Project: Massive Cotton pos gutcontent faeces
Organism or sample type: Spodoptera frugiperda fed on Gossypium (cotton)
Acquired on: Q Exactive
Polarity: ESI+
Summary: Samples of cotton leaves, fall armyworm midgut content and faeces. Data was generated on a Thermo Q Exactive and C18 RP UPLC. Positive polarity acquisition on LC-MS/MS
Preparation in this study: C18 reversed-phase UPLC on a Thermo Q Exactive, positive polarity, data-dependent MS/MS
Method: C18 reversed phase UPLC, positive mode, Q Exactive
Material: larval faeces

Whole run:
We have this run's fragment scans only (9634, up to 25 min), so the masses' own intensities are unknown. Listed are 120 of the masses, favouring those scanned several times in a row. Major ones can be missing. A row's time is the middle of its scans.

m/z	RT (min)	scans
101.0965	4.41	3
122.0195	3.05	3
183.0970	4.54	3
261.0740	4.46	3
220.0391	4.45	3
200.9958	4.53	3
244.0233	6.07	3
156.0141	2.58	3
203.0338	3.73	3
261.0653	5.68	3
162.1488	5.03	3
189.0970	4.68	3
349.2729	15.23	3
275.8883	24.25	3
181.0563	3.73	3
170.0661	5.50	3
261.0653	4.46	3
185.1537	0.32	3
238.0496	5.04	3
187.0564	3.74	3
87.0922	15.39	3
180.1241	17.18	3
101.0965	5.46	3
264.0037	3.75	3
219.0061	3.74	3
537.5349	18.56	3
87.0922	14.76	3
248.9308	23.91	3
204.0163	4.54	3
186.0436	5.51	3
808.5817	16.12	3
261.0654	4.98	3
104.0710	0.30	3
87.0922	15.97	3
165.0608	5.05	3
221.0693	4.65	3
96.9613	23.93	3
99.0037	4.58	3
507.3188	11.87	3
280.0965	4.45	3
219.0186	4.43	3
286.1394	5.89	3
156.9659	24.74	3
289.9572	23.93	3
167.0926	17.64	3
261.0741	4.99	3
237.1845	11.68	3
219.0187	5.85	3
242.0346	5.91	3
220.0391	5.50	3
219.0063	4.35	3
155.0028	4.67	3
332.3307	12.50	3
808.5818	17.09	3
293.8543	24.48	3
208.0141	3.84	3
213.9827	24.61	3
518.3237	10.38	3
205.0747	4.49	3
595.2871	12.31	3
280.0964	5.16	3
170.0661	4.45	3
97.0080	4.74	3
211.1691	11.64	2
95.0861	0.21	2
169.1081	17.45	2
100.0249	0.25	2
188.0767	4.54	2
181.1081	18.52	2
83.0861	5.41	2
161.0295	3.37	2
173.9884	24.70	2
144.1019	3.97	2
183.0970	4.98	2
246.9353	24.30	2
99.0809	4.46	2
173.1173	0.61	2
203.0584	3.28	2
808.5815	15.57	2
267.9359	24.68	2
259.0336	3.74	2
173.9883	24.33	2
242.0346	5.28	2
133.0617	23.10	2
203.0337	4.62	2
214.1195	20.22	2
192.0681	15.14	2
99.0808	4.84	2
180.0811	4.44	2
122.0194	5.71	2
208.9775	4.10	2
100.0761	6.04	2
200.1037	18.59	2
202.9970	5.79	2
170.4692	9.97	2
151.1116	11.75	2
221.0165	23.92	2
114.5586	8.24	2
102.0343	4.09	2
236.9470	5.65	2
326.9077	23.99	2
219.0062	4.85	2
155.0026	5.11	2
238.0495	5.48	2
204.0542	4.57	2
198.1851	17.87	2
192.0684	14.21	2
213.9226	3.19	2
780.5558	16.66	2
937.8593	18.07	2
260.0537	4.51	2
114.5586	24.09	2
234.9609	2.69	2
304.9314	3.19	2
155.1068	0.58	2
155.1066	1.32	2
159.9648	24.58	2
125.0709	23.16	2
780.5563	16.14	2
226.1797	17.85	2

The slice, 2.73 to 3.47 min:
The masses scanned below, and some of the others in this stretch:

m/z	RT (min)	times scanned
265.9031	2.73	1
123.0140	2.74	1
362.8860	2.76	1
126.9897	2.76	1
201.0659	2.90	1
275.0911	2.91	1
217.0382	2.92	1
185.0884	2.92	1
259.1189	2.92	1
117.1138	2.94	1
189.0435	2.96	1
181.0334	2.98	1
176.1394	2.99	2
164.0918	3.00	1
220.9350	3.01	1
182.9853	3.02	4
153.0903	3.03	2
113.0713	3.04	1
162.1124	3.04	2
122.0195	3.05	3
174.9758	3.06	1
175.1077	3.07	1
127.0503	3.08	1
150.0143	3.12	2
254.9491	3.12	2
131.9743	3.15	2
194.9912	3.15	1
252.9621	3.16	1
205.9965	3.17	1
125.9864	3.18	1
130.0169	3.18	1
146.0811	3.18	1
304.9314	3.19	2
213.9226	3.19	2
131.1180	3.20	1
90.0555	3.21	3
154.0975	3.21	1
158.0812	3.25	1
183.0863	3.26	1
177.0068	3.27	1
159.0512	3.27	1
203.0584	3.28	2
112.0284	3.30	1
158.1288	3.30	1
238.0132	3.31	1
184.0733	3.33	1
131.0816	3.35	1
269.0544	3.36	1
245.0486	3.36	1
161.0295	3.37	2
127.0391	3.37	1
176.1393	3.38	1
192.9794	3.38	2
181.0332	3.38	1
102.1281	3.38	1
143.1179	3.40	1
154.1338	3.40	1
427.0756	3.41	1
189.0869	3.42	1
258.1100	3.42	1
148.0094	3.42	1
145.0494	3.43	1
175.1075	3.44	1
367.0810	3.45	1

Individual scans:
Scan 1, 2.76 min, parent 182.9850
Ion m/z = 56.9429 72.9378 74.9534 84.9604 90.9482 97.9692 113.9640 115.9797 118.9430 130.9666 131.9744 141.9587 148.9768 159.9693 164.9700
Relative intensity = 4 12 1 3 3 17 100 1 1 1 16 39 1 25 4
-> Likely inorganic or metal-containing ion. Confidence 0.80.

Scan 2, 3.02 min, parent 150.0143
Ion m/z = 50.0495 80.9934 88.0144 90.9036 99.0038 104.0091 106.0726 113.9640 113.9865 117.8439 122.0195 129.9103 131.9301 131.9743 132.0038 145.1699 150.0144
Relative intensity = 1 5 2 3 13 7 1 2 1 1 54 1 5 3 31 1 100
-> Neutral losses: H2O to 132.0038, CO to 122.0195, CH2O2 to 104.0091.

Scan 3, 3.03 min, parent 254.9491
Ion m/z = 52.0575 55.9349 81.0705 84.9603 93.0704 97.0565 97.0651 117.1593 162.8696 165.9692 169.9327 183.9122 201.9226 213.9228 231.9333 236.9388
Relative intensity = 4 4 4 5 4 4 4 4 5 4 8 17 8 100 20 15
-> Likely inorganic or metal-containing ion. Confidence 0.80.

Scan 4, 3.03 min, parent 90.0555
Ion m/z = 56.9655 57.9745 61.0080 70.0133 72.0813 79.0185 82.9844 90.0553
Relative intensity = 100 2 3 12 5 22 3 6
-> Best ion formula, uncertain: C3H8NO2+. Much of the strong signal is not assigned to this ion.

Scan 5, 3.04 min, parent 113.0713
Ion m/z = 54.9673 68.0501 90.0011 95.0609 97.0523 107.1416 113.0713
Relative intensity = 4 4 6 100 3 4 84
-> Best ion formula, uncertain: C5H9N2O+. Confidence 0.52.
Peak assignments: 113.0713 precursor; 95.0609 C5H7N2+ (H2O lost); 68.0501 C4H6N+ (CH3NO lost)
Ranked candidates for C5H8N2O [M+H]+: (1-Methyl-1H-imidazol-2-yl)methanol, Cn1ccnc1CO (0.17); other (0.83)

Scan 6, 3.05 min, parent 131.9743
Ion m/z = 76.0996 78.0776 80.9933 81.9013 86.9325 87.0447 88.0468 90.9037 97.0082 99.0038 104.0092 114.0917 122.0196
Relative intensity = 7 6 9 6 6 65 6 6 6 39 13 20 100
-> Unknown.

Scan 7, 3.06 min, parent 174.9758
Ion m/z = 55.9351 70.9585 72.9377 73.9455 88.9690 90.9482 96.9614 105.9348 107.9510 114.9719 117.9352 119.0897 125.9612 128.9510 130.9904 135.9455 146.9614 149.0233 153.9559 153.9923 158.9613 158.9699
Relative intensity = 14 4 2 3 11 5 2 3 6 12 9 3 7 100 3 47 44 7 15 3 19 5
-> Likely inorganic or metal-containing ion. Confidence 0.80.

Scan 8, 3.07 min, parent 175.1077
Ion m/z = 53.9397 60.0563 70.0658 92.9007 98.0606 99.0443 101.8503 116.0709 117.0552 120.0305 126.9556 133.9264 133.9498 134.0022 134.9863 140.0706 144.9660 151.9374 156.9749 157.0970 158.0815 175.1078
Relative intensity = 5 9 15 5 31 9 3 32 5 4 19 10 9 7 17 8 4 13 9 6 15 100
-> Ion C7H15N2O3+, likely [M+H]+ of C7H14N2O3; structure open. Confidence 0.83.
Peak assignments: 175.1078 precursor; 158.0815 C7H12NO3+ (NH3 lost); 157.0970 C7H13N2O2+ (H2O lost); 140.0706 C7H10NO2+ (H2O + NH3 lost); 117.0552 C5H9O3+ (C2H6N2 lost); 116.0709 C5H10NO2+ (C2H5NO lost); 99.0443 C5H7O2+ (C2H8N2O lost); 98.0606 C5H8NO+ (C2H7NO2 lost); 70.0658 C4H8N+

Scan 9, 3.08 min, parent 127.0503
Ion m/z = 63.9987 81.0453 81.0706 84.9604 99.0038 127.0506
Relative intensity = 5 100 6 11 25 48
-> Ion C5H7N2O2+, likely [M+H]+ of C5H6N2O2; structure open. Confidence 0.98.
Peak assignments: 127.0506 precursor; 81.0453 C4H5N2+ (CH2O2 lost)
Ranked candidates for C5H6N2O2 [M+H]+: 4-imidazoleacetic acid, O=C(O)Cc1cnc[nH]1 (0.43); 1-Imidazoleacetic acid, O=C(O)Cn1ccnc1 (0.12); other (0.45)

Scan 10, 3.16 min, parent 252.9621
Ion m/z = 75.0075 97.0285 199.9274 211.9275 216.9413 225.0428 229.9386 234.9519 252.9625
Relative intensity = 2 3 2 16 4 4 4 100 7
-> Likely inorganic or metal-containing ion. Confidence 0.65.

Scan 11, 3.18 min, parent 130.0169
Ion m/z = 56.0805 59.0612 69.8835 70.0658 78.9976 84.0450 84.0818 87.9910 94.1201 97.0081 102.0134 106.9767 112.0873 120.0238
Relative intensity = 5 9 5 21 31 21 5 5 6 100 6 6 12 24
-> Not annotated.

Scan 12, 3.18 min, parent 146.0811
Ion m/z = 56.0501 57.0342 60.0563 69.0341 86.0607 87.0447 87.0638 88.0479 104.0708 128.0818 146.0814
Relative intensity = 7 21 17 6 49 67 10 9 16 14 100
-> The ion is C6H12NO3+. Confidence 1.00. Class: Carboxylic acids and derivatives.
Peak assignments: 146.0814 precursor; 104.0708 C4H10NO2+ (C2H2O lost); 87.0447 C4H7O2+ (C2H5NO lost); 86.0607 C4H8NO+ (C2H4O2 lost); 69.0341 C4H5O+ (C2H7NO2 lost); 57.0342 C3H5O+ (C3H7NO2 lost); 56.0501 C3H6N+ (C3H6O3 lost)

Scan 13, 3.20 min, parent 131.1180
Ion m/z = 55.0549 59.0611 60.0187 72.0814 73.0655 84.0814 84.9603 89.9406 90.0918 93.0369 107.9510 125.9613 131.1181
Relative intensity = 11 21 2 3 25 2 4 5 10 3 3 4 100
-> The ion is C6H15N2O+. Confidence 1.00.
Peak assignments: 131.1181 precursor; 90.0918 C4H12NO+ (C2H3N lost); 84.0814 C5H10N+ (CH5NO lost); 73.0655 C4H9O+ (C2H6N2 lost); 72.0814 C4H10N+ (C2H5NO lost); 59.0611 C2H7N2+ (C4H8O lost); 55.0549 C4H7+ (C2H8N2O lost)

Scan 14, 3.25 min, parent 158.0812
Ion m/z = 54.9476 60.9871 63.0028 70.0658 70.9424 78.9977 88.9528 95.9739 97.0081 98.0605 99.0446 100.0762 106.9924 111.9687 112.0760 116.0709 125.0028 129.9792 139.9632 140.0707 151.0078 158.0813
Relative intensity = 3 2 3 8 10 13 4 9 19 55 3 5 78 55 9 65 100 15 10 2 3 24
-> The ion is C7H12NO3+. A better scan would help confirm this. Much of the strong signal is not assigned to this ion.

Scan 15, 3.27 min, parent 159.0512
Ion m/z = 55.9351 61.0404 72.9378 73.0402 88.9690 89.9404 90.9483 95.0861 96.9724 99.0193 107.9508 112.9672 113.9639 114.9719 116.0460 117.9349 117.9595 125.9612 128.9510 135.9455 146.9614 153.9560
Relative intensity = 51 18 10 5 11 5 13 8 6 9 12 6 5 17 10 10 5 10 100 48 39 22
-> Ion C4H7N4O3+, likely [M+H]+ of C4H6N4O3; structure open. Much of the strong signal is not assigned to this ion.

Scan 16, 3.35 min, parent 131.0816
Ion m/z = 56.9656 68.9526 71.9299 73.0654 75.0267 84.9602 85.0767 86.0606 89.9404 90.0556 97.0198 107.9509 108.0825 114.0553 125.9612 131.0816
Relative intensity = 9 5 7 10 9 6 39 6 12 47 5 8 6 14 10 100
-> The ion is C5H11N2O2+. Confidence 0.99. Class: Carboxylic acids and derivatives.
Peak assignments: 131.0816 precursor; 114.0553 C5H8NO2+ (NH3 lost); 90.0556 C3H8NO2+ (C2H3N lost); 86.0606 C4H8NO+ (CH3NO lost); 85.0767 C4H9N2+ (CH2O2 lost); 73.0654 C4H9O+ (CH2N2O lost)

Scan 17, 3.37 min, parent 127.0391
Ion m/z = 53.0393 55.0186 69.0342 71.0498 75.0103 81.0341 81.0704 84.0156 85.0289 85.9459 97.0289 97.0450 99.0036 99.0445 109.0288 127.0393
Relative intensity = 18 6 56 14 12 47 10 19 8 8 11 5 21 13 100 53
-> The ion is C6H7O3+. Confidence 1.00.
Peak assignments: 127.0393 precursor; 109.0288 C6H5O2+ (H2O lost); 99.0445 C5H7O2+ (CO lost); 97.0289 C5H5O2+ (CH2O lost); 85.0289 C4H5O2+ (C2H2O lost); 81.0341 C5H5O+ (CH2O2 lost); 71.0498 C4H7O+ (C2O2 lost); 69.0342 C4H5O+ (C2H2O2 lost); 55.0186 C3H3O+ (C3H4O2 lost); 53.0393 C4H5+ (C2H2O3 lost)

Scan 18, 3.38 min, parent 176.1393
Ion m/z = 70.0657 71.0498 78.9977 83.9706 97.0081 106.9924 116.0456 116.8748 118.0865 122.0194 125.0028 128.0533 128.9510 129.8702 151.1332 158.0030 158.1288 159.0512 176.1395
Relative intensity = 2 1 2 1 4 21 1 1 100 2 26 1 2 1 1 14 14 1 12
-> The ion is C7H18N3O2+. Another ion of the same compound would help confirm this. Confidence 0.96.
Peak assignments: 176.1395 precursor; 158.1288 C7H16N3O+ (H2O lost); 118.0865 C5H12NO2+ (C2H6N2 lost)

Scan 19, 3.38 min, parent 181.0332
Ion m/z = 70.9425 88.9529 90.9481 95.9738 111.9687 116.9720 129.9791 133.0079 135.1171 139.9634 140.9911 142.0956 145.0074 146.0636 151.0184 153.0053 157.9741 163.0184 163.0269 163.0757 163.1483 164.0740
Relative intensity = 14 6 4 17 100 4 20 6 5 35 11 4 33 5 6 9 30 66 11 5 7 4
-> Likely inorganic or metal-containing ion. Confidence 0.80.

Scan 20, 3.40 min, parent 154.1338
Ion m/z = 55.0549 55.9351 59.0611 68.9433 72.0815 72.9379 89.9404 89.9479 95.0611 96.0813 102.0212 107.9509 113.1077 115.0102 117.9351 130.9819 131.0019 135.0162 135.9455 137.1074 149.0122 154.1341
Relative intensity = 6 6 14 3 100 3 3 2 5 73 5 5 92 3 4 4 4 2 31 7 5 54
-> The ion is C8H16N3+. Confidence 1.00.
Peak assignments: 154.1341 precursor; 137.1074 C8H13N2+ (NH3 lost); 113.1077 C6H13N2+ (C2H3N lost); 96.0813 C6H10N+ (C2H6N2 lost); 95.0611 C5H7N2+ (C3H9N lost); 72.0815 C4H10N+ (C4H6N2 lost); 59.0611 C2H7N2+ (C6H9N lost); 55.0549 C4H7+ (C4H9N3 lost)

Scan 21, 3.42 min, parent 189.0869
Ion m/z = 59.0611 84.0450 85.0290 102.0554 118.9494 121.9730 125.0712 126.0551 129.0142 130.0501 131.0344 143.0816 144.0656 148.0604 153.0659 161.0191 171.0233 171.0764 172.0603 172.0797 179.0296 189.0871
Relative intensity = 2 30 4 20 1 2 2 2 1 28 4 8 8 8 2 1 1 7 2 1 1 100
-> Ion C7H13N2O4+, likely [M+H]+ of C7H12N2O4; structure open. Confidence 0.97. Class: Carboxylic acids and derivatives.
Peak assignments: 189.0871 precursor; 172.0603 C7H10NO4+ (NH3 lost); 171.0764 C7H11N2O3+ (H2O lost); 153.0659 C7H9N2O2+ (2 H2O lost); 148.0604 C5H10NO4+ (C2H3N lost); 144.0656 C6H10NO3+ (CH3NO lost); 143.0816 C6H11N2O2+ (CH2O2 lost); 131.0344 C5H7O4+ (C2H6N2 lost); 130.0501 C5H8NO3+ (C2H5NO lost); 126.0551 C6H8NO2+ (CH5NO2 lost); 125.0712 C6H9N2O+ (CH2O2 + H2O lost); 102.0554 C4H8NO2+ (C3H5NO2 lost); 85.0290 C4H5O2+; 84.0450 C4H6NO+; 59.0611 C2H7N2+
Ranked candidates for C7H12N2O4 [M+H]+: 2-(1-aminoethylideneamino)pentanedioic acid, CC(N)=NC(CCC(=O)O)C(=O)O (0.44); 2-(ethyldiazenyl)pentanedioic acid, CCN=NC(CCC(=O)O)C(=O)O (0.06); 2-(methyliminomethylamino)pentanedioic acid, CN=CNC(CCC(=O)O)C(=O)O (0.05); other (0.45)

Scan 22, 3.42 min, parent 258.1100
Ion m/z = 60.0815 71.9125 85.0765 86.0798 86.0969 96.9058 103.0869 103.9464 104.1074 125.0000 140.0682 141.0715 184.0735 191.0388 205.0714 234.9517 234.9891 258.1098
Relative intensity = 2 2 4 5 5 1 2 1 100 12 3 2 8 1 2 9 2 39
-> C8H20NO6P, seen as [M+H]+. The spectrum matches Glycero-3-phosphocholine, C[N+](C)(C)CCOP(=O)([O-])OCC(O)CO (MSI level 2). Class: Lipids and lipid-like molecules > Glycerophospholipids.
Peak assignments: 258.1098 precursor; 184.0735 C5H15NO4P+ (C3H6O2 lost); 125.0000 C2H6O4P+; 104.1074 C5H14NO+; 86.0969 C5H12N+; 60.0815 C3H10N+

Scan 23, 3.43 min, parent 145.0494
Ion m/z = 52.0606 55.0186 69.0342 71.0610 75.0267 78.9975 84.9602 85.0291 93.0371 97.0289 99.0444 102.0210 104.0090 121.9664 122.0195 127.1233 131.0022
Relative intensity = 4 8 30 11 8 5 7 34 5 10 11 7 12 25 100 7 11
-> Best ion formula, uncertain: C6H9O4+. Much of the strong signal is not assigned to this ion.

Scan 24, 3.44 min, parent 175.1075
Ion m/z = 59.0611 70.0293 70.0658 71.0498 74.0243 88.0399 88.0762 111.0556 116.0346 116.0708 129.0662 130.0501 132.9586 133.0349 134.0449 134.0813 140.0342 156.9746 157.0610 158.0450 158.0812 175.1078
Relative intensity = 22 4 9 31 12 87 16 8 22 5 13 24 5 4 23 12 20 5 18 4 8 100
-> Ion C7H15N2O3+, likely [M+H]+ of C7H14N2O3; structure open. Confidence 0.85.
Peak assignments: 175.1078 precursor; 158.0812 C7H12NO3+ (NH3 lost); 134.0813 C5H12NO3+ (C2H3N lost); 130.0501 C5H8NO3+ (C2H7N lost); 129.0662 C5H9N2O2+ (C2H6O lost); 116.0708 C5H10NO2+ (C2H5NO lost); 116.0346 C4H6NO3+ (C3H9N lost); 111.0556 C5H7N2O+; 88.0762 C4H10NO+ (C3H5NO2 lost); 88.0399 C3H6NO2+ (C4H9NO lost); 74.0243 C2H4NO2+; 71.0498 C4H7O+; 70.0658 C4H8N+; 70.0293 C3H4NO+; 59.0611 C2H7N2+

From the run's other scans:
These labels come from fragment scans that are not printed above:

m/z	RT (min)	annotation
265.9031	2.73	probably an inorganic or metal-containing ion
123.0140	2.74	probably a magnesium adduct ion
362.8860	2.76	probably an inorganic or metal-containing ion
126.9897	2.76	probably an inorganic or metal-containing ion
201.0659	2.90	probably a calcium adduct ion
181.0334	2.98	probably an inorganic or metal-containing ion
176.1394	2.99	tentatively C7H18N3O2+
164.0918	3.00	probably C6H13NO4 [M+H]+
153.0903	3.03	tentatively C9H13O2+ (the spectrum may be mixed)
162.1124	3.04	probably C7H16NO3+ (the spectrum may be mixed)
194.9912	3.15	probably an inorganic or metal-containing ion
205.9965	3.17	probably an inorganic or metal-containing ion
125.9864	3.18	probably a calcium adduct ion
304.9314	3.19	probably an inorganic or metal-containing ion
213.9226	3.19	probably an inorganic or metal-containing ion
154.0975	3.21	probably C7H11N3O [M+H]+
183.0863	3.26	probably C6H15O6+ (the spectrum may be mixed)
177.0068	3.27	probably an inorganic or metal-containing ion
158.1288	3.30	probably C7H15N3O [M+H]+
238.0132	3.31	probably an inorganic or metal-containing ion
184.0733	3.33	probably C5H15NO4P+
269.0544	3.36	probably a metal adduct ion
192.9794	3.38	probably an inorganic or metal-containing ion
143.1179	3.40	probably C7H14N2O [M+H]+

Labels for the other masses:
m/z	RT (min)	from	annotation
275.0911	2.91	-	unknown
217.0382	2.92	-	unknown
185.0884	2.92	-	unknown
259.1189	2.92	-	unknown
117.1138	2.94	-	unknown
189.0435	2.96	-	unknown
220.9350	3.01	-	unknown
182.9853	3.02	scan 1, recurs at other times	probably an inorganic or metal-containing ion (perhaps background, or a peak's tail)
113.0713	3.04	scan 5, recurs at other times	tentatively C5H9N2O+ (perhaps background, or a peak's tail)
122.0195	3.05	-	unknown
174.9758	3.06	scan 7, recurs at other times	probably an inorganic or metal-containing ion (perhaps background, or a peak's tail)
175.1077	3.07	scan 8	probably C7H14N2O3 [M+H]+
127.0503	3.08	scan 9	probably C5H6N2O2 [M+H]+
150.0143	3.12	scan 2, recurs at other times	unknown (perhaps background, or a peak's tail)
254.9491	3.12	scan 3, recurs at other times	probably an inorganic or metal-containing ion (perhaps background, or a peak's tail)
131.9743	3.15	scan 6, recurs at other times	unknown (perhaps background, or a peak's tail)
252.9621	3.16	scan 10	probably an inorganic or metal-containing ion
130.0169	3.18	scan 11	unknown
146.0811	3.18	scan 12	C6H12NO3+
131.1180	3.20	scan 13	C6H15N2O+
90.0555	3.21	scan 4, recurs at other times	tentatively C3H8NO2+ (the spectrum may be mixed) (perhaps background, or a peak's tail)
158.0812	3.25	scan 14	probably C7H12NO3+ (the spectrum may be mixed)
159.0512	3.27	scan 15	probably C4H6N4O3 [M+H]+ (the spectrum may be mixed)
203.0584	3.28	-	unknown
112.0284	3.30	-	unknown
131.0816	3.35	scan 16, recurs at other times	C5H11N2O2+ (perhaps background, or a peak's tail)
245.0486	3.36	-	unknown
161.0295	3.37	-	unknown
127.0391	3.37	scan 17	C6H7O3+
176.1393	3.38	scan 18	probably C7H18N3O2+
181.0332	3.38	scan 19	probably an inorganic or metal-containing ion
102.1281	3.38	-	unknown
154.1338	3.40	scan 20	C8H16N3+
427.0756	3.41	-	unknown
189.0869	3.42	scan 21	probably C7H12N2O4 [M+H]+
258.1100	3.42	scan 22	putatively Glycero-3-phosphocholine, C8H20NO6P [M+H]+
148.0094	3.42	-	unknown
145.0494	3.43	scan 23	tentatively C6H9O4+ (the spectrum may be mixed)
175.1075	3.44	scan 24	probably C7H14N2O3 [M+H]+
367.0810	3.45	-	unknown